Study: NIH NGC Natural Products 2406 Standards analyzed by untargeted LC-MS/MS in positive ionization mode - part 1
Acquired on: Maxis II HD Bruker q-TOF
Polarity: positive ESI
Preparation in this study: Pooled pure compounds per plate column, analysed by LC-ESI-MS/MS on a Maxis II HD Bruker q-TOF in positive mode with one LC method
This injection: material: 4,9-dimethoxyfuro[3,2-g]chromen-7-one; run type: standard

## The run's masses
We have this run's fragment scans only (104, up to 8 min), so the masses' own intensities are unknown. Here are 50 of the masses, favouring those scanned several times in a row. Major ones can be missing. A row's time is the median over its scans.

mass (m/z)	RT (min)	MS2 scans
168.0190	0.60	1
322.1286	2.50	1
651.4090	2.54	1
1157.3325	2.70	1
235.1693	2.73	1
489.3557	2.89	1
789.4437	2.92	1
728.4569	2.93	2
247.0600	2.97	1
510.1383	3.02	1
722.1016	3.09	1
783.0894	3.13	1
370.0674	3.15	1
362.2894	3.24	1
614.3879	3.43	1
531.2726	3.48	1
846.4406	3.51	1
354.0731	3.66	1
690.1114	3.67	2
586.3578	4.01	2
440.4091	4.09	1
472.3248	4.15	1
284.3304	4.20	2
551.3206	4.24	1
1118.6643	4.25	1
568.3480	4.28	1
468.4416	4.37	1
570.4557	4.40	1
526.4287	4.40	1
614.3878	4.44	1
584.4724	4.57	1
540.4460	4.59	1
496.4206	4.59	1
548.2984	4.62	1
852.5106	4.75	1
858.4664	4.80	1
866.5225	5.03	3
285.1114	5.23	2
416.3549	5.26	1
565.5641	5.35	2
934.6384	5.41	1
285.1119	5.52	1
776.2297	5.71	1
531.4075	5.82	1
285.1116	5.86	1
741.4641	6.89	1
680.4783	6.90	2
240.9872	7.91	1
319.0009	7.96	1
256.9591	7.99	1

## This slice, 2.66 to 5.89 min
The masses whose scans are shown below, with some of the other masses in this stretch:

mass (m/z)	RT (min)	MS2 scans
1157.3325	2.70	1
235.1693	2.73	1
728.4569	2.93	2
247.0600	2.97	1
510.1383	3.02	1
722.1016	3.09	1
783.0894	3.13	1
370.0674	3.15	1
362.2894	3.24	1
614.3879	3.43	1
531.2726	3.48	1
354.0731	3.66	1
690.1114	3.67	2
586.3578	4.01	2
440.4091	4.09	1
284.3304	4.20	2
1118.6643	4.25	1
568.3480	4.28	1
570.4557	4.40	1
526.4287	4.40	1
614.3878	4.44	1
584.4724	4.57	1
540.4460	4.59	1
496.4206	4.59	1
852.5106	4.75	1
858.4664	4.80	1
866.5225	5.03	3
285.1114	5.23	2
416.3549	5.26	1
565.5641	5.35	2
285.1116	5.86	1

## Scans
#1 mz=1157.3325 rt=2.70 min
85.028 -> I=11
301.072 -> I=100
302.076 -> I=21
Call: Best ion formula, uncertain: C54H61O28+.
Peak assignments: 85.028 C4H5O2+ | 301.072 C16H13O6+

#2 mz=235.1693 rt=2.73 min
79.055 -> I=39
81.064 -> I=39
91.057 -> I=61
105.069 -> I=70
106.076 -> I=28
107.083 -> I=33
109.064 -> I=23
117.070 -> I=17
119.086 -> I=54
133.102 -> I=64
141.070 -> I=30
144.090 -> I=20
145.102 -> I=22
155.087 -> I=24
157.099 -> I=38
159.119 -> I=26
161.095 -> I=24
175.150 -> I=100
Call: Composition C15H23O2+; not identified further.
Peak assignments: 79.055 C6H7+ | 105.069 C8H9+ | 109.064 C7H9O+ | 117.070 C9H9+ | 119.086 C9H11+ | 133.102 C10H13+ | 145.102 C11H13+ | 155.087 C12H11+ | 161.095 C11H13O+ | 175.150 C13H19+

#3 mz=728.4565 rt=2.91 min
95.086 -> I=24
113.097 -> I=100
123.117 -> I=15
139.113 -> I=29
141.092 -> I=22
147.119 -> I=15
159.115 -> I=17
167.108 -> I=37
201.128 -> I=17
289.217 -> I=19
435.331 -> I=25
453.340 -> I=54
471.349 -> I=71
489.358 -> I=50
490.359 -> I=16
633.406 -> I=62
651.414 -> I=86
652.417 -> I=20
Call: Composition C38H66NO12+; not identified further. Class: Steroids and steroid derivatives.
Peak assignments: 95.086 C7H11+ | 113.097 C7H13O+ | 123.117 C9H15+ | 139.113 C9H15O+ | 141.092 C8H13O2+ | 167.108 C10H15O2+ | 201.128 C14H17O+ | 289.217 C19H29O2+ | 435.331 C23H47O7+ | 453.340 C23H49O8+ | 471.349 C30H47O4+ | 489.358 C30H49O5+ | 651.414 C36H59O10+

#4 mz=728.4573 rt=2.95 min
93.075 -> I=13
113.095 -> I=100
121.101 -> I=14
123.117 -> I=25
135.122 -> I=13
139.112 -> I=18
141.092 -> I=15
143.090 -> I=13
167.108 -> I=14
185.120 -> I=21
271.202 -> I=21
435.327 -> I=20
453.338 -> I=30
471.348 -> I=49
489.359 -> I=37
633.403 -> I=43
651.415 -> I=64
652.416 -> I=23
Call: Composition C38H66NO12+; not identified further. Class: Steroids and steroid derivatives.
Peak assignments: 113.095 C7H13O+ | 121.101 C9H13+ | 123.117 C9H15+ | 139.112 C9H15O+ | 141.092 C8H13O2+ | 167.108 C10H15O2+ | 435.327 C23H47O7+ | 453.338 C23H49O8+ | 471.348 C30H47O4+ | 489.359 C30H49O5+ | 633.403 C36H57O9+ | 651.415 C36H59O10+

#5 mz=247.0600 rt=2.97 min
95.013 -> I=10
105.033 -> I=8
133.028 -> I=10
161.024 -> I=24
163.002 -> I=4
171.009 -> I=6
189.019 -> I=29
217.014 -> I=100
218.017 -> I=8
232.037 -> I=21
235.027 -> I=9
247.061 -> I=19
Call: [M+H]+ of C13H10O5, probably Isopimpinellin, COc1c2ccoc2c(OC)c2oc(=O)ccc12. Class: Coumarins and derivatives.
Peak assignments: 95.013 C5H3O2+ | 105.033 C7H5O+ | 133.028 C8H5O2+ | 161.024 C9H5O3+ | 247.061 precursor
Ranked candidates for C13H10O5 [M+H]+: 0.78 Isopimpinellin, COc1c2ccoc2c(OC)c2oc(=O)ccc12 | 0.03 4,9-dimethoxyfuro[2,3-g]chromen-6-one, COc1c2ccc(=O)oc2c(OC)c2ccoc12 | 0.19 not listed

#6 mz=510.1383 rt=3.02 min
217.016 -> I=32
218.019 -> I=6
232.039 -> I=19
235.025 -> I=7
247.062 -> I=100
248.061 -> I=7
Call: Appears at about the same time as scan 5, and together they fit one molecule, C13H10O5, as [M+H]+ there and [2M+NH4]+ here. [2M+NH4]+ of C13H10O5, probably Isopimpinellin, COc1c2ccoc2c(OC)c2oc(=O)ccc12. Class: Coumarins and derivatives. This ion alone may not settle the call.
Peak assignments: 235.025 C11H7O6+ | 247.062 C13H11O5+

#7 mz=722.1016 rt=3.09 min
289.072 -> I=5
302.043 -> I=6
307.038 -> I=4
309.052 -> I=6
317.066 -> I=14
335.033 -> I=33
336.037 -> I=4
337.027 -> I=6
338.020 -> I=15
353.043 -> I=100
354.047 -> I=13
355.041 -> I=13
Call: Tentatively COC1=C(Cl)C(C)(O)c2c(oc(=O)c3c(O)cc(OC)cc23)C1=O (C16H13ClO7, [2M+NH4]+). This ion alone may not settle the call.

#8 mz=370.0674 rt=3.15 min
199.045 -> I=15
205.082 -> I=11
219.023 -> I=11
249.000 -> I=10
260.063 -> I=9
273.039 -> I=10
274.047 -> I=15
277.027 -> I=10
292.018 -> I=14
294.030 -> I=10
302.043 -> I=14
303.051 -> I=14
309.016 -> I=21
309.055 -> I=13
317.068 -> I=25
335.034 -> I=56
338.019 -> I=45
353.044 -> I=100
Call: Elutes with scan 7, and together they fit one molecule, C16H13ClO7, as [2M+NH4]+ there and [M+NH4]+ here. That would make the ion C16H17ClNO7+.
Peak assignments: 219.023 C12H8ClO2+ | 273.039 C14H9O6+ | 274.047 C11H13ClNO5+ | 277.027 C14H10ClO4+ | 302.043 C12H13ClNO6+ | 309.016 C14H10ClO6+ | 309.055 C15H14ClO5+ | 335.034 C16H12ClO6+ | 353.044 C16H14ClO7+

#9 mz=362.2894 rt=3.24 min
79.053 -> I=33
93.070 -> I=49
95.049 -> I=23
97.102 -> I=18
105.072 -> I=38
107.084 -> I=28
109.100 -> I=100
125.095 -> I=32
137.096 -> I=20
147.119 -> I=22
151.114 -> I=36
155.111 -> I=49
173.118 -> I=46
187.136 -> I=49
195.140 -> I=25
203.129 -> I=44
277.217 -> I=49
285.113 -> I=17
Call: Best ion formula, uncertain: C19H40NO5+.
Peak assignments: 79.053 C6H7+ | 93.070 C7H9+ | 95.049 C6H7O+ | 97.102 C7H13+ | 105.072 C8H9+ | 107.084 C8H11+ | 109.100 C8H13+ | 125.095 C8H13O+ | 137.096 C9H13O+ | 173.118 C9H17O3+ | 195.140 C12H19O2+ | 203.129 C10H19O4+ | 277.217 C18H29O2+

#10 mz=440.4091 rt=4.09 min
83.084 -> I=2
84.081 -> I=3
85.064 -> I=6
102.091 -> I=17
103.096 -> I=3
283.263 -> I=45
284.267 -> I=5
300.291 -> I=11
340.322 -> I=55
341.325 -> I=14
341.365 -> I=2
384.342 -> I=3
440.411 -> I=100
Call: C27H54NO3+; most likely C27H53NO3 as [M+H]+. No structure assigned.
Peak assignments: 84.081 C5H10N+ | 85.064 C5H9O+ | 102.091 C5H12NO+ | 283.263 C18H35O2+ | 300.291 C18H38NO2+ | 340.322 C21H42NO2+ | 440.411 precursor
Ranked candidates for C27H53NO3 [M+H]+: 0.20 CCCCCCCCCCCCCCCC(=O)OCCN1C(C)(C)CC(O)CC1(C)C (in silico) | 0.80 not listed

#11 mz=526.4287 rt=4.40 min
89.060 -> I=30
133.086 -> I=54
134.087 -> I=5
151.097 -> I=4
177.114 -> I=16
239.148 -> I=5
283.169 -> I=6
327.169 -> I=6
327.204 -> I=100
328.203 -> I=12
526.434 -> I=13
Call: C27H60NO8+; most likely C27H56O8 as [M+NH4]+. No structure assigned. Class: Organooxygen compounds.
Peak assignments: 151.097 C6H15O4+ | 239.148 C10H23O6+ | 327.204 C14H31O8+ | 526.434 precursor
Ranked candidates for C27H56O8 [M+NH4]+: 0.19 CCCCCCCCCCCCCOCCOCCOCCOCCOCCOCCOCCO | 0.10 CCCCCCCCCCCC(C)OCCOCCOCCOCCOCCOCCOCCO (in silico) | 0.71 not listed

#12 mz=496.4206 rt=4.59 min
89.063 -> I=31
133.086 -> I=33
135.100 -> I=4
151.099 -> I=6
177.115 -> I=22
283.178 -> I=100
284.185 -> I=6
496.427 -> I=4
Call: Composition C26H58NO7+; not identified further.
Peak assignments: 135.100 C6H15O3+ | 283.178 C12H27O7+

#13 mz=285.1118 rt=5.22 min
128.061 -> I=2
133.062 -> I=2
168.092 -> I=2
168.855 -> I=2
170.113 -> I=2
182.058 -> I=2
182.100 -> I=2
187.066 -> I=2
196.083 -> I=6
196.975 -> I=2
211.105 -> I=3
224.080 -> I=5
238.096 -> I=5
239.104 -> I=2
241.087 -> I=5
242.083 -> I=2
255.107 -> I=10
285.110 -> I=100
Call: Best ion formula, uncertain: C17H17O4+. A better scan would help confirm this.

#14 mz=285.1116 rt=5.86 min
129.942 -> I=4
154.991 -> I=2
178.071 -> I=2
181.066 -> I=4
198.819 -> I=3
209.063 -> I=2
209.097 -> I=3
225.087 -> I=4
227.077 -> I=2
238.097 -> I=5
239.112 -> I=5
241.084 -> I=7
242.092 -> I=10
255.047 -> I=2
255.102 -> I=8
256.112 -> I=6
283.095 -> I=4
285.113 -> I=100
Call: Best ion formula, uncertain: C17H17O4+.
Peak assignments: 181.066 C13H9O+ | 209.097 C15H13O+ | 241.084 C15H13O3+ | 255.102 C16H15O3+ | 285.113 precursor

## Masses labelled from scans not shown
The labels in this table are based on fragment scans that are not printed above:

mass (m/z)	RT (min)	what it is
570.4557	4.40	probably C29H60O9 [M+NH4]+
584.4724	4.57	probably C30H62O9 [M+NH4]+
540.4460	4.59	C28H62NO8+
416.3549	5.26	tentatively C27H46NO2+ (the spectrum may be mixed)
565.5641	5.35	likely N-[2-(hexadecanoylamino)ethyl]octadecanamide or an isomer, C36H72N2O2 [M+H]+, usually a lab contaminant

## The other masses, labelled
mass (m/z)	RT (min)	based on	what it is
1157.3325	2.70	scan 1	tentatively C54H61O28+
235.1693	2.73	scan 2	C15H23O2+
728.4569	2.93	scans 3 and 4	C38H66NO12+
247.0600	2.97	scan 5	likely Isopimpinellin, C13H10O5 [M+H]+
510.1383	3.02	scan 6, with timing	probably [2M+NH4]+ of the molecule that gives 247.0600 (likely Isopimpinellin)
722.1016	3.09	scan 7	tentatively COC1=C(Cl)C(C)(O)c2c(oc(=O)c3c(O)cc(OC)cc23)C1=O, C16H13ClO7 [2M+NH4]+
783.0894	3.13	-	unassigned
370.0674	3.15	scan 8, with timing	probably [M+NH4]+ of the molecule that gives 722.1016 (C16H13ClO7)
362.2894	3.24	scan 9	tentatively C19H40NO5+
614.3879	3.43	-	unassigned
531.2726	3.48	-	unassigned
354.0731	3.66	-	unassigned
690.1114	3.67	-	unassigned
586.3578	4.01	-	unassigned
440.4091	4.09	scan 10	probably C27H53NO3 [M+H]+
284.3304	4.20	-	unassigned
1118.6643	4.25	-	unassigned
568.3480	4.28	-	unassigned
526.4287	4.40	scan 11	probably C27H56O8 [M+NH4]+
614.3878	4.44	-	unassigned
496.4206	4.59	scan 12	C26H58NO7+
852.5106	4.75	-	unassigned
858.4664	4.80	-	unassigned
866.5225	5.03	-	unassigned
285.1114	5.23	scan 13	tentatively C17H17O4+
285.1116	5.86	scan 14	tentatively C17H17O4+

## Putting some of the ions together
- At 2.97 min, 2 masses probably come from one molecule, likely Isopimpinellin (C13H10O5): 247.0600 [M+H]+ and 510.1383 [2M+NH4]+.
- At 3.09 min, 2 masses probably come from one molecule, tentatively COC1=C(Cl)C(C)(O)c2c(oc(=O)c3c(O)cc(OC)cc23)C1=O (C16H13ClO7): 722.1016 [2M+NH4]+ and 370.0674 [M+NH4]+.